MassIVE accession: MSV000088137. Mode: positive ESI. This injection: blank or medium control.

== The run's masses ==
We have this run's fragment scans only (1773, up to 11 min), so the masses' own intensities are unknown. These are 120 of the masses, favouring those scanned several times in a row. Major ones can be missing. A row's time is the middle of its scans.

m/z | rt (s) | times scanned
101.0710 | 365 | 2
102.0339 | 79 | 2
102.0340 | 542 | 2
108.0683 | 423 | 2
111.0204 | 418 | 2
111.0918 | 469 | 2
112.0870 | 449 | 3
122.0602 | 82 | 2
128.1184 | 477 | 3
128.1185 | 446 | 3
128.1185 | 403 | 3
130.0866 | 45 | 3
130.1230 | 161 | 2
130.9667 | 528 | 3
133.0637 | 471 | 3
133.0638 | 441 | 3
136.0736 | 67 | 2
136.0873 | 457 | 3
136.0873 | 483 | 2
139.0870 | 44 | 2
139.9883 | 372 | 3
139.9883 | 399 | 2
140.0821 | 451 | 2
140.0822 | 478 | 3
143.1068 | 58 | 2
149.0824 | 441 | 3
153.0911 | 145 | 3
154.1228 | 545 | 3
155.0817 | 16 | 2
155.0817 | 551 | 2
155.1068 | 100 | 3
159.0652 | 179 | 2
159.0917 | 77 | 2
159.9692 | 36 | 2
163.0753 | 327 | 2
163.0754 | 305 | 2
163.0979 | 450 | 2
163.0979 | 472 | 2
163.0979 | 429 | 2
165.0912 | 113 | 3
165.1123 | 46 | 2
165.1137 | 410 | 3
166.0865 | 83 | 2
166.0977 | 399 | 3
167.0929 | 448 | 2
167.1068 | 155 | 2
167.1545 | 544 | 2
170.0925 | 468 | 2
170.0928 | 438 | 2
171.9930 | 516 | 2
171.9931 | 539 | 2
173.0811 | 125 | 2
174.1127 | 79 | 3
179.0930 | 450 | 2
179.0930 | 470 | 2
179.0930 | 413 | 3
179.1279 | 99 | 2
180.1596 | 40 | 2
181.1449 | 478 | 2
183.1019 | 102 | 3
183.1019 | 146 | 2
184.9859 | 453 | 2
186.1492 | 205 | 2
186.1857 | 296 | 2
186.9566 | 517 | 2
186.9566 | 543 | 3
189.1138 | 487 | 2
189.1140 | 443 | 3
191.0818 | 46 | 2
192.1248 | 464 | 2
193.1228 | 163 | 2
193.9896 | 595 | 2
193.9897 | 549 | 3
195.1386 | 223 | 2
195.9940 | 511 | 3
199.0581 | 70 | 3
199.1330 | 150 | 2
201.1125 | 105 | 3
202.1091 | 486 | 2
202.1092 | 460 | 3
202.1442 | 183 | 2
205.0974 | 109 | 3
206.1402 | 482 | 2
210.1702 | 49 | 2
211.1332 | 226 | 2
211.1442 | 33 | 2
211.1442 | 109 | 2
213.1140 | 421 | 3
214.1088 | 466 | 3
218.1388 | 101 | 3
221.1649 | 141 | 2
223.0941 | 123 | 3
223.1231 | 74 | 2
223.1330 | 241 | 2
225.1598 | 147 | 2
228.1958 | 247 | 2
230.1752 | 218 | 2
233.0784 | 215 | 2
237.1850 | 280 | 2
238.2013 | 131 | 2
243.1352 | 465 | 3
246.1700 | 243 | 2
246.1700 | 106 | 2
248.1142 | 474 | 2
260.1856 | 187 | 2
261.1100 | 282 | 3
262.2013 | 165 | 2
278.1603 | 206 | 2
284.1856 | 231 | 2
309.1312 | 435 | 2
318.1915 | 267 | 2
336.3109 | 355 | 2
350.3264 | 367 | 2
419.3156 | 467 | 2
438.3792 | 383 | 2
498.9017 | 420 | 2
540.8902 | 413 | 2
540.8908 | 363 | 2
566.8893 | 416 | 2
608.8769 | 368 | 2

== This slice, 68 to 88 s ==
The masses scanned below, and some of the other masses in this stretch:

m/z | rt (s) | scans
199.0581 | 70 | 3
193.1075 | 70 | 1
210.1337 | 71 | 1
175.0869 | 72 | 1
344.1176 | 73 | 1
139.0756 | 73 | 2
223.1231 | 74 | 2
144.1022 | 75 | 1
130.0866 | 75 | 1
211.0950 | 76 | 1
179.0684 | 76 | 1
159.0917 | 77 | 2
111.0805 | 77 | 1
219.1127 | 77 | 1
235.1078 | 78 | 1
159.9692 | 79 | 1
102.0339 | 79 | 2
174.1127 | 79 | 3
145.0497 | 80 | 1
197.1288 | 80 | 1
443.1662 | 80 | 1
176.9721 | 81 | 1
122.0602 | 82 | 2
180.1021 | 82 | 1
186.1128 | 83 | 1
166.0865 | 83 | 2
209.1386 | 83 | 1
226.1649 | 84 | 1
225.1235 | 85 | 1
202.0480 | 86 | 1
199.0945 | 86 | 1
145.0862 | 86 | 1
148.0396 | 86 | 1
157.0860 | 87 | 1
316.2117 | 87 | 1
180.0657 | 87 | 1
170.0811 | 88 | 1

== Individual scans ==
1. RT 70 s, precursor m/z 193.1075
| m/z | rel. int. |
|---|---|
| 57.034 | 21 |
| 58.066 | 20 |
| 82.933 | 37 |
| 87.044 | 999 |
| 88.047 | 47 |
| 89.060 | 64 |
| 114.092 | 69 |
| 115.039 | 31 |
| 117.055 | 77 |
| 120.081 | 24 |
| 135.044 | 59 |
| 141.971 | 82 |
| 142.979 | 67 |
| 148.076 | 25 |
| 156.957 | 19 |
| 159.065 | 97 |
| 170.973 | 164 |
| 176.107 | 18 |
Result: Likely formula C8H16O5 ([M+H]+, ion C8H17O5+). Estimated probability 0.95.
Assigned peaks: m/z 159.065 C7H11O4+; m/z 117.055 C5H9O3+ loss of C3H8O2; m/z 89.060 C4H9O2+; m/z 87.044 C4H7O2+

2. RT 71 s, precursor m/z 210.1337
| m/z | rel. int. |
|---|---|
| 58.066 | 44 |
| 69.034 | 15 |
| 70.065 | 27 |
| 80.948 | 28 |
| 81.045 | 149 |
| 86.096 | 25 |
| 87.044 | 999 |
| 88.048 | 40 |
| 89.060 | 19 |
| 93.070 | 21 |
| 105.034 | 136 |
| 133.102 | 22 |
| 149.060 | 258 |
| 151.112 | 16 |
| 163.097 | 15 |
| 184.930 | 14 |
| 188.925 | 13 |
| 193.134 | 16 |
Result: Appears at about the same time as scan 1, and together they fit one molecule, C8H16O5, as [M+H]+ there and [M+NH4]+ here. So this ion is probably C8H20NO5+.
Assigned peaks: m/z 105.034 C7H5O+; m/z 87.044 C4H7O2+
Ranked candidates for C8H16O5 [M+NH4]+: 2-[2-(2-hydroxyethoxy)ethoxy]ethyl acetate, CC(=O)OCCOCCOCCO (0.36); other (0.64)

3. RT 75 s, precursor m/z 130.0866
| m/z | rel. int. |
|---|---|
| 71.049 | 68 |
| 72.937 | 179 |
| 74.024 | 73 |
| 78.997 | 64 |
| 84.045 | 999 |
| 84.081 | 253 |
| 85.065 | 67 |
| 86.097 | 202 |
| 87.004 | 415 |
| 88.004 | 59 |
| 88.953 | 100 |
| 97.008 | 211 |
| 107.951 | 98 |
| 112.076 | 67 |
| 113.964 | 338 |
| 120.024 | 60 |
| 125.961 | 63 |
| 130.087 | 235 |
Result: Likely formula C6H11NO2 ([M+H]+, ion C6H12NO2+). Estimated probability 0.81.
Assigned peaks: m/z 130.087 C6H12NO2+ precursor; m/z 112.076 C6H10NO+ loss of H2O; m/z 86.097 C5H12N+ loss of CO2; m/z 85.065 C5H9O+ loss of CH3NO; m/z 84.081 C5H10N+ loss of CH2O2; m/z 84.045 C4H6NO+ loss of C2H6O; m/z 74.024 C2H4NO2+ loss of C4H8; m/z 71.049 C4H7O+ loss of C2H5NO

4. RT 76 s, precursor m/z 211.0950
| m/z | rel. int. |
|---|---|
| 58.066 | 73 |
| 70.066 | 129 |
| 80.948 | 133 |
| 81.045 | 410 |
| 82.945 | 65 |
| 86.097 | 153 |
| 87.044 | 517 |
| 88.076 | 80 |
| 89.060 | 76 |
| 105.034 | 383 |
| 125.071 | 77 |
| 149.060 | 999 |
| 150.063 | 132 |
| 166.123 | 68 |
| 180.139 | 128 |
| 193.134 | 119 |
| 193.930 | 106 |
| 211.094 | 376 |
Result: Low-mass fragments fit 89.060 C4H9O2+, 88.076 C4H10NO+, 87.044 C4H7O2+, 81.045 C4H5N2+, 70.066 C4H8N+, 58.066 C3H8N+.

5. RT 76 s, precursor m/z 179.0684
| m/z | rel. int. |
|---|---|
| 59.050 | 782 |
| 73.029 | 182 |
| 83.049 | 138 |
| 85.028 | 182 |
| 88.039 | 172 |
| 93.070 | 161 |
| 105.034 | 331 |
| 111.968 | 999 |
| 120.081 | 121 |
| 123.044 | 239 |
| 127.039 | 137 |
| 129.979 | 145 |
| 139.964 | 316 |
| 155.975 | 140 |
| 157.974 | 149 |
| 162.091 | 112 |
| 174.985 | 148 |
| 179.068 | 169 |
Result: Low-mass fragments fit 127.039 C6H7O3+, 123.044 C7H7O2+, 93.070 C7H9+, 85.028 C4H5O2+, 83.049 C5H7O+, 73.029 C3H5O2+, 59.050 C3H7O+.

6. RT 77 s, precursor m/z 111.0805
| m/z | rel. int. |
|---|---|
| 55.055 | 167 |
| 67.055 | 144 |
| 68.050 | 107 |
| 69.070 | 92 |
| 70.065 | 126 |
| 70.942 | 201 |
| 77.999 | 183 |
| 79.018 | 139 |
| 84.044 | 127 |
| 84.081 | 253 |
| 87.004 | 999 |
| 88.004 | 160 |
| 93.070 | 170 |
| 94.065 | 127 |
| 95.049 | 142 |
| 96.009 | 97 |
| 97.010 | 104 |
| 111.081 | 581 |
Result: Neutral losses: H2O to 93.070. Low-mass fragments fit 95.049 C6H7O+, 93.070 C7H9+, 70.065 C4H8N+, 69.070 C5H9+, 68.050 C4H6N+, 67.055 C5H7+, 55.055 C4H7+.

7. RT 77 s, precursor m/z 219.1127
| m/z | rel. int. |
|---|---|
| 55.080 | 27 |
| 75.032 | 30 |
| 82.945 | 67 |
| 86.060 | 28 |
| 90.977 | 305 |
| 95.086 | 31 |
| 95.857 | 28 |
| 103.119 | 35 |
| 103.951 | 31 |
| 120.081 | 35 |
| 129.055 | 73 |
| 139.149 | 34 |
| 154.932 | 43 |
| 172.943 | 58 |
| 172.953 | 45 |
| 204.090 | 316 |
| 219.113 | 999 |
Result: Likely formula C12H14N2O2 ([M+H]+, ion C12H15N2O2+).

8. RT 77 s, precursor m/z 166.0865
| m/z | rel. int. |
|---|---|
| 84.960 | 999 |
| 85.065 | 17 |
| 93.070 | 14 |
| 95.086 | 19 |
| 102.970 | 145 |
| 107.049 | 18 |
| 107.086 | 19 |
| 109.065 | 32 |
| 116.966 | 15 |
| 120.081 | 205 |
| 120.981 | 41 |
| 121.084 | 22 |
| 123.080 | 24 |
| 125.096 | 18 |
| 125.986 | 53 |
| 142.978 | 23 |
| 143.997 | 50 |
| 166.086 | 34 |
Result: The ion is C9H12NO2+. Some main peaks are unassigned, so the spectrum may be mixed.

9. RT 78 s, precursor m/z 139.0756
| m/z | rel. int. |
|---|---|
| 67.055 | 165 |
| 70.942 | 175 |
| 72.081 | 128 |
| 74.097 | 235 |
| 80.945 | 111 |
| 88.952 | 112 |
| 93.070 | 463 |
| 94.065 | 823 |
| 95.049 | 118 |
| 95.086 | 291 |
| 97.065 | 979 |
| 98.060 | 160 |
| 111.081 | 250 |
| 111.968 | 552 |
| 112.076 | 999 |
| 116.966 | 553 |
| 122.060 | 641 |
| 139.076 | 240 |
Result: The ion is C8H11O2+. Another ion of the same compound would help confirm this. Some main peaks are unassigned, so the spectrum may be mixed.

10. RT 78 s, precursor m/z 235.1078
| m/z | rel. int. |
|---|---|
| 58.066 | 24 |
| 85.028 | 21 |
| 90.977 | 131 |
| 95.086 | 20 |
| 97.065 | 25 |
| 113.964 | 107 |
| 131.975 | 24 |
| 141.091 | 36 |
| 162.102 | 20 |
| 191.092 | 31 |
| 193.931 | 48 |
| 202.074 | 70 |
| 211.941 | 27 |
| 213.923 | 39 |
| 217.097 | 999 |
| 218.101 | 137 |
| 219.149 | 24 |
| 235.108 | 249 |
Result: Likely formula C12H14N2O3 ([M+H]+, ion C12H15N2O3+). Estimated probability 0.77.
Assigned peaks: m/z 235.108 C12H15N2O3+ precursor; m/z 217.097 C12H13N2O2+ loss of H2O

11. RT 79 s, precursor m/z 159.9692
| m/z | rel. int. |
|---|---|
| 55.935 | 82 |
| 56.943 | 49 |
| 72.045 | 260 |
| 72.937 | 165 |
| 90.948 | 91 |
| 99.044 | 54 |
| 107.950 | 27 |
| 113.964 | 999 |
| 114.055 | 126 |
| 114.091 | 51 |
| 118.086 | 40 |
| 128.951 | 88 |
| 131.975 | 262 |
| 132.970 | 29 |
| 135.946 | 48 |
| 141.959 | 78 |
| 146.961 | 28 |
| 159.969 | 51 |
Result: Likely inorganic or metal-containing ion. Estimated probability 0.80.

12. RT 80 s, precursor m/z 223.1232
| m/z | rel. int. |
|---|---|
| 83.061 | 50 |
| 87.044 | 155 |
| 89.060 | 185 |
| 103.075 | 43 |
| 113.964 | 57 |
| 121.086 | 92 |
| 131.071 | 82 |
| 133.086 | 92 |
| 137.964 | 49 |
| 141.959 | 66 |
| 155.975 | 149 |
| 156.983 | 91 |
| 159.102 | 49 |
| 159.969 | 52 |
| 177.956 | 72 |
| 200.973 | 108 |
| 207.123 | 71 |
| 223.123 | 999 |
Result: No confident match or formula.

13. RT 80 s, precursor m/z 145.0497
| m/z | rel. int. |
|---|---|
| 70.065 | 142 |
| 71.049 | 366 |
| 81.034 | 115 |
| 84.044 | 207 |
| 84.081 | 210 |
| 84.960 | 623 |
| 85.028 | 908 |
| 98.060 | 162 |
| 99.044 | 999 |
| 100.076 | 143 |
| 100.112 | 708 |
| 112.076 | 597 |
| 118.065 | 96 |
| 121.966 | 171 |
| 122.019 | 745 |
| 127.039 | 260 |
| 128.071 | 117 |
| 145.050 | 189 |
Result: Neutral losses: H2O to 127.039, CH2O2 to 99.044, C2H4O2 to 85.028, C2H2O3 to 71.049. Low-mass fragments fit 127.039 C6H7O3+, 99.044 C5H7O2+, 85.028 C4H5O2+, 84.044 C4H6NO+, 81.034 C5H5O+, 71.049 C4H7O+.

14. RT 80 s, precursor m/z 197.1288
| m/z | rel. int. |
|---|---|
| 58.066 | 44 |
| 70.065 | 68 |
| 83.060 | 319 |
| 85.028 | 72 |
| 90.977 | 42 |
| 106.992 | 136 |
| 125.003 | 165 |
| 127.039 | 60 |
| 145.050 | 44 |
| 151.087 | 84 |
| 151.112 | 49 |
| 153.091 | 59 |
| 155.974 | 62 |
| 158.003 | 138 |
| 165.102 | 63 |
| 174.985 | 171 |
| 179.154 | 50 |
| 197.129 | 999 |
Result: Neutral losses: CH4O to 165.102, C2H6O to 151.087. Low-mass fragments fit 151.112 C10H15O+, 151.087 C8H11N2O+, 85.028 C4H5O2+, 83.060 C4H7N2+, 70.065 C4H8N+, 58.066 C3H8N+.

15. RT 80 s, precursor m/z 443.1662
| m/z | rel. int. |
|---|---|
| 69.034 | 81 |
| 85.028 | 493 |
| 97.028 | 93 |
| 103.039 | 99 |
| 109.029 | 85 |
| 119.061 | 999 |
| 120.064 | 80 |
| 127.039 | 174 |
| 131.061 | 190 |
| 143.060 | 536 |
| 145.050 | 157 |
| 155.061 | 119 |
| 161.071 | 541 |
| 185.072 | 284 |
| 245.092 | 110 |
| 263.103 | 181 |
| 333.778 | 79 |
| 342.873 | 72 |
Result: Likely formula C19H26N2O10 ([M+H]+, ion C19H27N2O10+). Estimated probability 0.97. Class: Benzene and substituted derivatives.
Assigned peaks: m/z 263.103 C13H15N2O4+; m/z 245.092 C13H13N2O3+; m/z 185.072 C11H9N2O+; m/z 161.071 C9H9N2O+; m/z 155.061 C10H7N2+; m/z 145.050 C6H9O4+; m/z 143.060 C9H7N2+; m/z 131.061 C8H7N2+; m/z 127.039 C6H7O3+; m/z 119.061 C7H7N2+; m/z 109.029 C6H5O2+; m/z 103.039 C4H7O3+; m/z 97.028 C5H5O2+; m/z 85.028 C4H5O2+; m/z 69.034 C4H5O+
Ranked candidates for C19H26N2O10 [M+H]+: N#Cc1ccc(NC2OC(CO)C(OC3OC(CO)C(O)C(O)C3O)C(O)C2O)cc1 (in silico) (0.17); other (0.83)

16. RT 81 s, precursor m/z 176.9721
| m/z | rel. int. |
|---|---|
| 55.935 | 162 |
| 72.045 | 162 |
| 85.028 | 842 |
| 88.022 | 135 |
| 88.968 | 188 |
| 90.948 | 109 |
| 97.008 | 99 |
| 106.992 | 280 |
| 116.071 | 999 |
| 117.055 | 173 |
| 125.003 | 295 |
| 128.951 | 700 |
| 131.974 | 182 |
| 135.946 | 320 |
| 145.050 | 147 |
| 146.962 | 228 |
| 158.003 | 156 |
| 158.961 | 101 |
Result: Reads as iron adduct ion (FeC3H7NO4+). A better scan would help confirm this. Estimated probability 0.93.

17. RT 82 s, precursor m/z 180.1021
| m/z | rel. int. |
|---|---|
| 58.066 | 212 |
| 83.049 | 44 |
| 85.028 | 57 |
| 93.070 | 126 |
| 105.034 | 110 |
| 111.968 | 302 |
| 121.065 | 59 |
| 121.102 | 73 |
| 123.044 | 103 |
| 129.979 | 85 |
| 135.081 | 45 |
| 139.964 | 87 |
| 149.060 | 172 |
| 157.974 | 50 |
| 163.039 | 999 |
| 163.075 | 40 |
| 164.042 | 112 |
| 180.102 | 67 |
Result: Likely formula C10H13NO2 ([M+H]+, ion C10H14NO2+). Some main peaks are unassigned, so the spectrum may be mixed.

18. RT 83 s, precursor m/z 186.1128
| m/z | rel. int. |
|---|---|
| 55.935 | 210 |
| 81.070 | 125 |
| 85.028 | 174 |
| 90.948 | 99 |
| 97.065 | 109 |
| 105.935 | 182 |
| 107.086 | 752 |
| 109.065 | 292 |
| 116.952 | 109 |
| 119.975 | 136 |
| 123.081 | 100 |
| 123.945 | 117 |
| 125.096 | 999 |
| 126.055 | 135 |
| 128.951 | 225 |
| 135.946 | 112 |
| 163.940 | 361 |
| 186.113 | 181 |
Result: Tentative composition C9H16NO3+. Estimated probability 0.82.
Assigned peaks: m/z 186.113 C9H16NO3+ precursor; m/z 126.055 C6H8NO2+ loss of C3H8O; m/z 125.096 C8H13O+ loss of CH3NO2; m/z 123.081 C8H11O+ loss of CH5NO2; m/z 109.065 C7H9O+ loss of C2H7NO2; m/z 107.086 C8H11+ loss of CH5NO3; m/z 97.065 C6H9O+ loss of C3H7NO2; m/z 85.028 C4H5O2+; m/z 81.070 C6H9+

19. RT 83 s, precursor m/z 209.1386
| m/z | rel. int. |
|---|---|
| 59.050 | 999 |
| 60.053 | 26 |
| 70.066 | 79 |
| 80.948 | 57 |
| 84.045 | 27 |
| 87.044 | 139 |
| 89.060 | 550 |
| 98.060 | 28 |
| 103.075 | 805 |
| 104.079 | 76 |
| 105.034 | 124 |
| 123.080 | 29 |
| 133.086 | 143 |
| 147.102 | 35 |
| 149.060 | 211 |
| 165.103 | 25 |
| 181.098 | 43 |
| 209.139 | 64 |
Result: Likely COCCOCCOCCOCCO (C9H20O5, [M+H]+). Estimated probability 0.70.
Assigned peaks: m/z 209.139 C9H21O5+ precursor; m/z 133.086 C6H13O3+ loss of C3H8O2; m/z 103.075 C5H11O2+ (piece *CCOCCOC); m/z 89.060 C4H9O2+; m/z 87.044 C4H7O2+; m/z 59.050 C3H7O+
Ranked candidates for C9H20O5 [M+H]+: COCCOCCOCCOCCO (0.70); other (0.30)

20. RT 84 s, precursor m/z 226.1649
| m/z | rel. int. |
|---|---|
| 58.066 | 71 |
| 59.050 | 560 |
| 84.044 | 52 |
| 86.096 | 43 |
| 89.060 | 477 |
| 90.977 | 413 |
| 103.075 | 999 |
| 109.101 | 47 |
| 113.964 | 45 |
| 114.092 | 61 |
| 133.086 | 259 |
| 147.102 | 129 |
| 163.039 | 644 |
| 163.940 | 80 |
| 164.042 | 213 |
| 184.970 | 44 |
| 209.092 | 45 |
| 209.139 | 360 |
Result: Comes out with scan 19, and the two masses fit one molecule, C9H20O5, as [M+H]+ there and [M+NH4]+ here. [M+NH4]+ of C9H20O5; a weak lead is COCCOCCOCCOCCO or something close to it. Estimated probability 0.53.
Assigned peaks: m/z 209.139 C9H21O5+ loss of NH3; m/z 147.102 C7H15O3+; m/z 133.086 C6H13O3+; m/z 109.101 C8H13+; m/z 103.075 C5H11O2+; m/z 89.060 C4H9O2+; m/z 59.050 C3H7O+
Ranked candidates for C9H20O5 [M+NH4]+: COCCOCCOCCOCCO (0.42); other (0.58)

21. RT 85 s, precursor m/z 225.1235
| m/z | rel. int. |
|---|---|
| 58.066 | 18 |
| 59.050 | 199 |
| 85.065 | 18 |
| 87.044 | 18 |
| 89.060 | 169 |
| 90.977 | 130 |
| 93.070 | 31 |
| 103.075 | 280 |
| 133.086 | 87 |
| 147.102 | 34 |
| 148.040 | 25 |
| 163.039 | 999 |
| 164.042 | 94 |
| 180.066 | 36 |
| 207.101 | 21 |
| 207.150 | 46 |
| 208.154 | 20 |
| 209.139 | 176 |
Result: Tentative composition C11H17N2O3+. A better scan would help confirm this. Some main peaks are unassigned, so the spectrum may be mixed.

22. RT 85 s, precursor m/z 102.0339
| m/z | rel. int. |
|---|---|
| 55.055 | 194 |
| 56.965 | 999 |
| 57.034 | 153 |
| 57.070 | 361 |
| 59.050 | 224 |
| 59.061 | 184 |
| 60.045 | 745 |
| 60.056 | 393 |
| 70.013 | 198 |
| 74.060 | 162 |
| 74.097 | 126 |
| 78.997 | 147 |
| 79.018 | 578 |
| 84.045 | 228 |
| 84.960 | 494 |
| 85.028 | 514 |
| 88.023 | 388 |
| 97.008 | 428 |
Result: No annotation.

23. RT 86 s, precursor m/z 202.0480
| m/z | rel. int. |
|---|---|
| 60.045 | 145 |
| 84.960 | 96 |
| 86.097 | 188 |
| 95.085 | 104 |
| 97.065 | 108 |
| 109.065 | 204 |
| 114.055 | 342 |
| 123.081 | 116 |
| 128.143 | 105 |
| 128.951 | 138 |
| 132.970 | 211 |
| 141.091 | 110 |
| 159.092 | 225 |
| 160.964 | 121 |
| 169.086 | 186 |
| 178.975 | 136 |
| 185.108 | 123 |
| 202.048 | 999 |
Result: The ion is C9H9NNaO3+. Another ion of the same compound would help confirm this.

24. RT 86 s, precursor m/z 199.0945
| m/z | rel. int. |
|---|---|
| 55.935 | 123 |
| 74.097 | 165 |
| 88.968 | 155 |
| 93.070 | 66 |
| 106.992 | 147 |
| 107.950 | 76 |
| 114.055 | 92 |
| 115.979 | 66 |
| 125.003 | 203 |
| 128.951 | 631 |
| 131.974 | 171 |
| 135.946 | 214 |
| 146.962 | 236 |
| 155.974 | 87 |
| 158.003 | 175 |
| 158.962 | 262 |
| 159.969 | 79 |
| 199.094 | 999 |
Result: Low-mass fragments fit 93.070 C7H9+.

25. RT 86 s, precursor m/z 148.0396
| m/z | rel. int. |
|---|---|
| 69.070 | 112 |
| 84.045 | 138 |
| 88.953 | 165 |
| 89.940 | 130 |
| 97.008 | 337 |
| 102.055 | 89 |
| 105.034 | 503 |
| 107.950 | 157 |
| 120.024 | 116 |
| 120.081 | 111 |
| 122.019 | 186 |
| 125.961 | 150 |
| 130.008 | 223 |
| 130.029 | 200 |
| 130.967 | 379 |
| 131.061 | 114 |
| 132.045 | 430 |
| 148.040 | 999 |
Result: Likely formula C8H5NO2 ([M+H]+, ion C8H6NO2+).

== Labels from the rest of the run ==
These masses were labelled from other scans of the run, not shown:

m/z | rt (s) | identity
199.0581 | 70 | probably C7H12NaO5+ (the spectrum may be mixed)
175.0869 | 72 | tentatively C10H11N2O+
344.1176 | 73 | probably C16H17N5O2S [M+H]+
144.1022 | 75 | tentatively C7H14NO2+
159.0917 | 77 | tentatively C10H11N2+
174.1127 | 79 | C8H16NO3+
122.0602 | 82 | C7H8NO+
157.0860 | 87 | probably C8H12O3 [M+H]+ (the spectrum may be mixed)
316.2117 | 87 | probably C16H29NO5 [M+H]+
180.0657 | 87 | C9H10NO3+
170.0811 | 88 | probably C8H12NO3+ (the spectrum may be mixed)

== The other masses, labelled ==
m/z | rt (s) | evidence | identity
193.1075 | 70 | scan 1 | probably C8H16O5 [M+H]+
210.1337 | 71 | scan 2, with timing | probably [M+NH4]+ of the molecule that gives 193.1075 (C8H16O5)
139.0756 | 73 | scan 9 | probably C8H11O2+ (the spectrum may be mixed)
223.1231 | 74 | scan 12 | unknown
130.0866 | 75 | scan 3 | probably C6H11NO2 [M+H]+
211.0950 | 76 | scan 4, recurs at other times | unknown (perhaps background, or a peak's tail)
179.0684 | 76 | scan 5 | unknown
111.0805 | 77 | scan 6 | unknown
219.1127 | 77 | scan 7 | probably C12H14N2O2 [M+H]+
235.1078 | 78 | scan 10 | probably C12H14N2O3 [M+H]+
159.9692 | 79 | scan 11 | probably an inorganic or metal-containing ion
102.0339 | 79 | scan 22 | unknown
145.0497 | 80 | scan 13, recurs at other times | unknown (perhaps background, or a peak's tail)
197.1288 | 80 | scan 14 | unknown
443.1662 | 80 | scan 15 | probably C19H26N2O10 [M+H]+
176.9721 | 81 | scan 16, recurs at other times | probably an iron adduct ion (perhaps background, or a peak's tail)
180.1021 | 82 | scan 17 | probably C10H13NO2 [M+H]+ (the spectrum may be mixed)
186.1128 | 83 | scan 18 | tentatively C9H16NO3+
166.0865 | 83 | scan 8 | probably C9H12NO2+ (the spectrum may be mixed)
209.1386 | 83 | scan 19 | likely COCCOCCOCCOCCO, C9H20O5 [M+H]+, usually a lab contaminant
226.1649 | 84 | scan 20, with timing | probably [M+NH4]+ of the molecule that gives 209.1386 (likely COCCOCCOCCOCCO), usually a lab contaminant
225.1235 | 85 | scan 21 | tentatively C11H17N2O3+ (the spectrum may be mixed)
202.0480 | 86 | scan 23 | probably C9H9NNaO3+
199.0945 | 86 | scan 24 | unknown
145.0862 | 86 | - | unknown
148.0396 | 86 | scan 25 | probably C8H5NO2 [M+H]+

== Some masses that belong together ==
- At 70 s, 2 masses probably come from one molecule, C8H16O5: 193.1075 [M+H]+ and 210.1337 [M+NH4]+.
- At 83 s, 2 masses probably come from one molecule, likely COCCOCCOCCOCCO (C9H20O5), usually a lab contaminant: 209.1386 [M+H]+ and 226.1649 [M+NH4]+.